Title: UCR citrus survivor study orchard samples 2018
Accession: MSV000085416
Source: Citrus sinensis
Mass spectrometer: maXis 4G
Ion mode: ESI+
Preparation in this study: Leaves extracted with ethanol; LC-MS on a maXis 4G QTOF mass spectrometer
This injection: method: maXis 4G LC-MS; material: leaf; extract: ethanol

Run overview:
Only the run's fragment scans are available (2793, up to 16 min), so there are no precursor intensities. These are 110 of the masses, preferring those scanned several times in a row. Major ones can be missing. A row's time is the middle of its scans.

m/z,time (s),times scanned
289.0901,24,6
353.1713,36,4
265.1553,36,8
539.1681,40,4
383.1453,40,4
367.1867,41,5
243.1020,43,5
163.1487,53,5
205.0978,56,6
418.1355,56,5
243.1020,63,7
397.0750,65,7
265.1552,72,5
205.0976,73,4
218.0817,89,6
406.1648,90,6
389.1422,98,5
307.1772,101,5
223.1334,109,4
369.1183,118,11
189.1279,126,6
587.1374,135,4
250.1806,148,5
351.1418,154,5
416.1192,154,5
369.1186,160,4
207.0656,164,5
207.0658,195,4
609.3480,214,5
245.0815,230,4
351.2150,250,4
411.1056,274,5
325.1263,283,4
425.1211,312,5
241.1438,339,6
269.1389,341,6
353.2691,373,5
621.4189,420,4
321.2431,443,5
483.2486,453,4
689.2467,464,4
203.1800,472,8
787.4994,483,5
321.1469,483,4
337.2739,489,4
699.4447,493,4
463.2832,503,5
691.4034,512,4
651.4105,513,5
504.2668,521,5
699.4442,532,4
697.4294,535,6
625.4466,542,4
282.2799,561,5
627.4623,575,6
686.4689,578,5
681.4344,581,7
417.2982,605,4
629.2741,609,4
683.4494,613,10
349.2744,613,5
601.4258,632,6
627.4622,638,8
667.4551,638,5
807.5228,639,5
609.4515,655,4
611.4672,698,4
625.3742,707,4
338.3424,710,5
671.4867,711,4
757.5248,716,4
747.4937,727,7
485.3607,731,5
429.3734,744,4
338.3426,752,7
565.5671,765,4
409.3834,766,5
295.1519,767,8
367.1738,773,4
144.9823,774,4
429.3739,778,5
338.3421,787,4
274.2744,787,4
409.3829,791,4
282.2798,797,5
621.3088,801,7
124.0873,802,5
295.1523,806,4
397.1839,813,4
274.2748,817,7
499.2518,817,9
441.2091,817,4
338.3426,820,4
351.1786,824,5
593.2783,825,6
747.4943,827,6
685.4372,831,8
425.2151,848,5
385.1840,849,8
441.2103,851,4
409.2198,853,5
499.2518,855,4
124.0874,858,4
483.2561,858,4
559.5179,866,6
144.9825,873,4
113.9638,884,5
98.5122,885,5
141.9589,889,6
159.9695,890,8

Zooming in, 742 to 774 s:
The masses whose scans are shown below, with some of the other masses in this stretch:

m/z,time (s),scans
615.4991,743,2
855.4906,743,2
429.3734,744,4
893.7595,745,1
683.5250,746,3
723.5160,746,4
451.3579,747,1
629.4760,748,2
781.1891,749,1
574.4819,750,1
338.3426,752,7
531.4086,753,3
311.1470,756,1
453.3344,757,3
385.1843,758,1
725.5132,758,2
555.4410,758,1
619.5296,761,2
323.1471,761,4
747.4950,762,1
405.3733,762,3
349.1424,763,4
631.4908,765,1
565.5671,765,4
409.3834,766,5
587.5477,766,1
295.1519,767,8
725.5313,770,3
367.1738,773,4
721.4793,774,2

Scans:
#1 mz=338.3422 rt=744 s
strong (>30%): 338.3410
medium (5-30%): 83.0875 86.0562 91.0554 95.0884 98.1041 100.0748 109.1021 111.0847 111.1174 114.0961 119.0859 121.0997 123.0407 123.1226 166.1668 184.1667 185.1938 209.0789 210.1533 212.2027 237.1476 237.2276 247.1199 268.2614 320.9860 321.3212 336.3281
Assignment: Ion formula probably C22H44NO+.

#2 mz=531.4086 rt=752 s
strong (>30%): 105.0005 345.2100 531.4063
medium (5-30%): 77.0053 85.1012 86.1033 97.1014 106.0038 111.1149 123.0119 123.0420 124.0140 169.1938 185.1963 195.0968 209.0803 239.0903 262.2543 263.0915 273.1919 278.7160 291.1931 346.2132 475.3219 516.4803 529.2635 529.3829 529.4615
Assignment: [M+H]+ of C30H58O5S; probably CCCCCCCCCCCCOC(=O)CCSCCC(=O)OCCCCCCC(O)CCCCC or a near isomer. (p = 0.75). Class: Carboxylic acids and derivatives.
Peak formulas, by exact mass: m/z 77.0053 C2H5OS+ | m/z 85.1012 C6H13+ | m/z 97.1014 C7H13+ | m/z 105.0005 C3H5O2S+ | m/z 123.0119 C3H7O3S+ | m/z 345.2100 C18H33O4S+ (C12H26O lost) | m/z 531.4063 C30H59O5S+ precursor
Possible structures for C30H58O5S [M+H]+ (probability): Didodecyl 3,3'-sulphinylbispropionate, CCCCCCCCCCCCOC(=O)CC[S+]([O-])CCC(=O)OCCCCCCCCCCCC 15% | CCCCCCCCCCCCOC(=O)CCSCCC(=O)OCCCCCCC(O)CCCCC 15% | something else 70%

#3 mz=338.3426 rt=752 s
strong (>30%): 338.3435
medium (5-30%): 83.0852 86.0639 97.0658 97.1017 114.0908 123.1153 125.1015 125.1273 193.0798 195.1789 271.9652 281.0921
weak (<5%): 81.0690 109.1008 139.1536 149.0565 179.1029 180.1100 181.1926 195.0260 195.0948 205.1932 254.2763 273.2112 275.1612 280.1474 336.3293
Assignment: Ion formula probably C22H44NO+.

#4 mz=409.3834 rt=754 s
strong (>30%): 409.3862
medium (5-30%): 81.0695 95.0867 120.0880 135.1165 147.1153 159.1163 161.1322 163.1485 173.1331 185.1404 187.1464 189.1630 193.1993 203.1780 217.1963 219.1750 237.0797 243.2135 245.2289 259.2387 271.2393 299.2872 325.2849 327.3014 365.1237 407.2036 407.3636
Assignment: Fragments with one fitting formula: 173.1331 C13H17+, 163.1485 C12H19+, 161.1322 C12H17+, 159.1163 C12H15+, 135.1165 C10H15+, 81.0695 C6H9+.

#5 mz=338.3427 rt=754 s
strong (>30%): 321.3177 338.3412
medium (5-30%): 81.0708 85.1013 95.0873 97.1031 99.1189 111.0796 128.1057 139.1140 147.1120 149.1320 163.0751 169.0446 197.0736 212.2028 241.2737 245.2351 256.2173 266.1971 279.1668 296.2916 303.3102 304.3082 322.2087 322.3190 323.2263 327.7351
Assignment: Ion formula probably C22H44NO+. This scan alone may not settle the call.

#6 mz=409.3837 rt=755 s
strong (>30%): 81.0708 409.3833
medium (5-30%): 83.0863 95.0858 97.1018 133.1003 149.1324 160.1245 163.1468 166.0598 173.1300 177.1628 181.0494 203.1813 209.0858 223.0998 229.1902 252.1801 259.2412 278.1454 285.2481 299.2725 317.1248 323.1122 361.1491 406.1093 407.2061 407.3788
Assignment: Ion formula probably C30H49+.

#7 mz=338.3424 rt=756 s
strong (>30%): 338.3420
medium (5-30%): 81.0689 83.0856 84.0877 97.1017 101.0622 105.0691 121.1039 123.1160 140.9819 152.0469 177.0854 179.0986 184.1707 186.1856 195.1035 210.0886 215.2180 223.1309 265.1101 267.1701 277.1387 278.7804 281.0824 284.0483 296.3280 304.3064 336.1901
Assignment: Ion formula probably C22H44NO+.

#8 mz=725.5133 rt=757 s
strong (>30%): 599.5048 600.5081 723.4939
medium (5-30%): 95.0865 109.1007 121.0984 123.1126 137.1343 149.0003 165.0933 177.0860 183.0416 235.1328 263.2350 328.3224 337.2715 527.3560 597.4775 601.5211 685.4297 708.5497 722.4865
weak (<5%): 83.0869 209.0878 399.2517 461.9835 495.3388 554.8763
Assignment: Likely formula C41H73O8P ([M+H]+, ion C41H74O8P+). (p = 0.83).
Peak formulas, by exact mass: m/z 95.0865 C7H11+ | m/z 109.1007 C8H13+ | m/z 149.0003 C4H6O4P+ | m/z 183.0416 C5H12O5P+ | m/z 235.1328 C14H19O3+ | m/z 399.2517 C18H40O7P+ | m/z 599.5048 C39H67O4+ (C2H7O4P lost) | m/z 601.5211 C39H69O4+ (C2H5O4P lost)

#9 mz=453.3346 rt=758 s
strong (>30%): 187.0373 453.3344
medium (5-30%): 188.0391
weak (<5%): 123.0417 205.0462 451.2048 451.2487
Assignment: Ion formula probably C28H46NaO3+. (p = 0.58).
Peak formulas, by exact mass: m/z 187.0373 C9H8NaO3+ | m/z 453.3344 C28H46NaO3+ precursor
Possible structures for C28H46O3 [M+Na]+ (probability): Cc1c(O)cc2c(c1C=O)OC(C)(CCCC(C)CCCC(C)CCCC(C)C)CC2 11% | Cc1cc(O)c(C=O)c2c1OC(C)(CCCC(C)CCCC(C)CCCC(C)C)CC2 10% | CC(=O)c1c(O)ccc2c1OC(C)(CCCC(C)CCCC(C)CCCC(C)C)CC2 6% | CC(=O)c1cc2c(cc1O)OC(C)(CCCC(C)CCCC(C)CCCC(C)C)CC2 4% | something else 69%

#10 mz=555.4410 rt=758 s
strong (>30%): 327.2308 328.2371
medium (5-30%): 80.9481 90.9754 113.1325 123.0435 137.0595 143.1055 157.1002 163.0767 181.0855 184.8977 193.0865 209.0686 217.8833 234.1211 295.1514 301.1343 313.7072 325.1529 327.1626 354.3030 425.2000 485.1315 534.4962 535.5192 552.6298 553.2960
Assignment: Ion formula probably C36H59O4+. (p = 0.70).
Peak formulas, by exact mass: m/z 113.1325 C8H17+ | m/z 123.0435 C7H7O2+ | m/z 137.0595 C8H9O2+ | m/z 181.0855 C10H13O3+ | m/z 193.0865 C11H13O3+ | m/z 327.2308 C22H31O2+

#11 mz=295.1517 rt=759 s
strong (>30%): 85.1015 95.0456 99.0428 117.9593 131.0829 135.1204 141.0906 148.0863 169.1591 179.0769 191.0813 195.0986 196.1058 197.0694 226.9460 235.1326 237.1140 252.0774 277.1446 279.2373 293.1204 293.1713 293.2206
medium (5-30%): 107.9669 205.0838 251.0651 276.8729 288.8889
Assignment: Fragments with one fitting formula: 169.1591 C11H21O+, 148.0863 C8H10N3+, 85.1015 C6H13+.

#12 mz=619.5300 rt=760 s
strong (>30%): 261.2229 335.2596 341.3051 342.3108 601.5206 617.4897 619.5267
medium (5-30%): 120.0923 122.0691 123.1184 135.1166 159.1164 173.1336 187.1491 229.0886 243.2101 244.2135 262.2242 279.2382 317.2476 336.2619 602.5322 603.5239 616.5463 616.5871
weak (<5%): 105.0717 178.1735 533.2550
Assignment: Ion formula probably C39H71O5+.
Peak formulas, by exact mass: m/z 135.1166 C10H15+ | m/z 159.1164 C12H15+ | m/z 173.1336 C13H17+ | m/z 187.1491 C14H19+ | m/z 243.2101 C18H27+ | m/z 317.2476 C21H33O2+ | m/z 335.2596 C21H35O3+ | m/z 341.3051 C21H41O3+ | m/z 601.5206 C39H69O4+ (H2O lost) | m/z 619.5267 C39H71O5+ precursor

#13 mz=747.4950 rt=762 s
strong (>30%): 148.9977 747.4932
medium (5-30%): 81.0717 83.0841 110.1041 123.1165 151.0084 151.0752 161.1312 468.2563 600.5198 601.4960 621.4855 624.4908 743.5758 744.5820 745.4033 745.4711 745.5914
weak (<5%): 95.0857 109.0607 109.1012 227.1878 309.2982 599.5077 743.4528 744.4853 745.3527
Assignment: Appears at about the same time as scan 8, and the two masses fit one molecule, C41H73O8P, as [M+H]+ there and [M+Na]+ here. The ion is then C41H73NaO8P+.

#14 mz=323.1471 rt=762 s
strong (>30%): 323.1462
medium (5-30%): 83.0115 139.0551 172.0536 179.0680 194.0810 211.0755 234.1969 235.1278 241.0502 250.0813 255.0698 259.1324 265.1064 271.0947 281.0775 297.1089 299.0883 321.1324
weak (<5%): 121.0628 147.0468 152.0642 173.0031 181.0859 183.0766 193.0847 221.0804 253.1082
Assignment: Ion formula probably C15H24NaO6+. This spectrum alone may not be enough to confirm it.

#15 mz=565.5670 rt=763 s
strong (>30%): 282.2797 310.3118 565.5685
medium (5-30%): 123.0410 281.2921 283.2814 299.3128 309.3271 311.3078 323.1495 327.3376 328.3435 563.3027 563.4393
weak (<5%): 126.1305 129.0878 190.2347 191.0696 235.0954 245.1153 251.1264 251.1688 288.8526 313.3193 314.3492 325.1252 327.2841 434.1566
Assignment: Likely formula C36H72N2O2 ([M+H]+, ion C36H73N2O2+). (p = 0.81).
Peak formulas, by exact mass: m/z 282.2797 C18H36NO+ | m/z 309.3271 C20H41N2+ | m/z 310.3118 C20H40NO+ | m/z 327.3376 C20H43N2O+ | m/z 565.5685 C36H73N2O2+ precursor
Possible structures for C36H72N2O2 [M+H]+ (probability): N-[2-(hexadecanoylamino)ethyl]octadecanamide, CCCCCCCCCCCCCCCCCC(=O)NCCNC(=O)CCCCCCCCCCCCCCC 21% | N-[4-(hexadecanoylamino)butyl]hexadecanamide, CCCCCCCCCCCCCCCC(=O)NCCCCNC(=O)CCCCCCCCCCCCCCC 8% | something else 71%

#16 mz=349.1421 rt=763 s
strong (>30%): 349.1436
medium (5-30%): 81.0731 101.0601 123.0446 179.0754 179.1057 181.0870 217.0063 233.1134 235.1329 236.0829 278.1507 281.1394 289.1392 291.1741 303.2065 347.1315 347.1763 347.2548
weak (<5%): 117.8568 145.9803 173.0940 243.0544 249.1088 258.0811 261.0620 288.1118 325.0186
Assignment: Fragments with one fitting formula: 123.0446 C7H7O2+, 101.0601 C5H9O2+.

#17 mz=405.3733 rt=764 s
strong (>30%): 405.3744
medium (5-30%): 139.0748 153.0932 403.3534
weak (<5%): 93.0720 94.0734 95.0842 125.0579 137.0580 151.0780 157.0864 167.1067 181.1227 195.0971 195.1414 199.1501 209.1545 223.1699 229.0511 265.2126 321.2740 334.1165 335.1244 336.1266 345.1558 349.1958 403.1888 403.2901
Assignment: Ion formula probably C27H49O2+. This scan alone may not settle the call.

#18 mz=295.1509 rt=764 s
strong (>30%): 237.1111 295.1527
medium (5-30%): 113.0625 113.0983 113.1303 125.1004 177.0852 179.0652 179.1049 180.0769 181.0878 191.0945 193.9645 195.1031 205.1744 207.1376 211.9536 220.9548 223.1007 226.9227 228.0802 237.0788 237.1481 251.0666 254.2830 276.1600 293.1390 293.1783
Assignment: Ion formula probably C14H24NaO5+. This scan alone may not settle the call.

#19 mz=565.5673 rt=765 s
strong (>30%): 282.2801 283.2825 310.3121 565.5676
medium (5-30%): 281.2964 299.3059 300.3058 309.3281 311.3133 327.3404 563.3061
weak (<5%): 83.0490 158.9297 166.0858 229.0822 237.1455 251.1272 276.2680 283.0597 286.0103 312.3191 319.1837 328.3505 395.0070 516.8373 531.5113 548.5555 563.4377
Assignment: The ion is C36H73N2O2+.

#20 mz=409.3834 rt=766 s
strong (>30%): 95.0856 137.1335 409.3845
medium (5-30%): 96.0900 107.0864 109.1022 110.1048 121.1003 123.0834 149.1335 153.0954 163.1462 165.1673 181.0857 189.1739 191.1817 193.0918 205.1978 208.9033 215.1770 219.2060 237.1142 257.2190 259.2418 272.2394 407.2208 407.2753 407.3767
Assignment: Ion formula probably C30H49+. (p = 0.83).
Peak formulas, by exact mass: m/z 95.0856 C7H11+ | m/z 107.0864 C8H11+ | m/z 109.1022 C8H13+ | m/z 137.1335 C10H17+ | m/z 149.1335 C11H17+ | m/z 259.2418 C19H31+ (C11H18 lost) | m/z 409.3845 C30H49+ precursor

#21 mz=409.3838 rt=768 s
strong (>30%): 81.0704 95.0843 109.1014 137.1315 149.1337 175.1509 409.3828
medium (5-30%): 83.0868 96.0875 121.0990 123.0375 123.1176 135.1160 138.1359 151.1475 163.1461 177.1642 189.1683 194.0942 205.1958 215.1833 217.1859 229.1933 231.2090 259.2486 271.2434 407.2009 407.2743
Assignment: The ion is C30H49+.

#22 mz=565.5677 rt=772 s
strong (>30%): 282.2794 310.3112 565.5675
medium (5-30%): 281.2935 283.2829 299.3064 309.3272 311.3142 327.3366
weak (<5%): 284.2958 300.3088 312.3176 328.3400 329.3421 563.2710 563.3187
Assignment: [M+H]+ of C36H72N2O2; probably N-[2-(hexadecanoylamino)ethyl]octadecanamide, CCCCCCCCCCCCCCCCCC(=O)NCCNC(=O)CCCCCCCCCCCCCCC or a near isomer. (p = 0.73).
Peak formulas, by exact mass: m/z 282.2794 C18H36NO+ | m/z 299.3064 C18H39N2O+ | m/z 309.3272 C20H41N2+ | m/z 310.3112 C20H40NO+ | m/z 327.3366 C20H43N2O+ | m/z 565.5675 C36H73N2O2+ precursor

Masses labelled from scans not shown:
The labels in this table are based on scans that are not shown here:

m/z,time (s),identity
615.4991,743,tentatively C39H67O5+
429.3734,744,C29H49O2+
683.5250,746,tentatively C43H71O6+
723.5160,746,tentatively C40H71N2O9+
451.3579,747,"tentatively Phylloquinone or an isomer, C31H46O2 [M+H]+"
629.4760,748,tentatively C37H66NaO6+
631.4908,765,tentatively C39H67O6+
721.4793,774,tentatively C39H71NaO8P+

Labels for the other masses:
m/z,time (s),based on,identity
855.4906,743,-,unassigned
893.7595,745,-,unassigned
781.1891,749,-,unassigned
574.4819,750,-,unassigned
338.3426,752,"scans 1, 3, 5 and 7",tentatively C22H44NO+
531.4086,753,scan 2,"likely CCCCCCCCCCCCOC(=O)CCSCCC(=O)OCCCCCCC(O)CCCCC or an isomer, C30H58O5S [M+H]+, usually a lab contaminant"
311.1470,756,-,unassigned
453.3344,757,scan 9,tentatively C28H46NaO3+
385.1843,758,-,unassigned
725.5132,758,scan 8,probably C41H73O8P [M+H]+
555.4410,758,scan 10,tentatively C36H59O4+
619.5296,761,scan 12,tentatively C39H71O5+
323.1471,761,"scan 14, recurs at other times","tentatively C15H24NaO6+ (perhaps background, or a peak's tail)"
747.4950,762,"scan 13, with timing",probably [M+Na]+ of the molecule that gives 725.5132 (C41H73O8P)
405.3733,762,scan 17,tentatively C27H49O2+
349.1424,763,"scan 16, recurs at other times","unassigned (perhaps background, or a peak's tail)"
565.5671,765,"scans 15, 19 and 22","likely N-[2-(hexadecanoylamino)ethyl]octadecanamide or an isomer, C36H72N2O2 [M+H]+, usually a lab contaminant"
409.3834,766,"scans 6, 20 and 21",tentatively C30H49+
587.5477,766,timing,"probably [M+Na]+ of the molecule that gives 565.5671 (likely N-[2-(hexadecanoylamino)ethyl]octadecanamide or an isomer), usually a lab contaminant"
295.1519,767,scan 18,tentatively C14H24NaO5+
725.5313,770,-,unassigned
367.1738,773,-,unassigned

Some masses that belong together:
- At 758 s, 2 masses probably come from one molecule, C41H73O8P: 725.5132 [M+H]+ and 747.4950 [M+Na]+.
- At 765 s, 2 masses probably come from one molecule, likely N-[2-(hexadecanoylamino)ethyl]octadecanamide or an isomer (C36H72N2O2), usually a lab contaminant: 565.5671 [M+H]+ and 587.5477 [M+Na]+.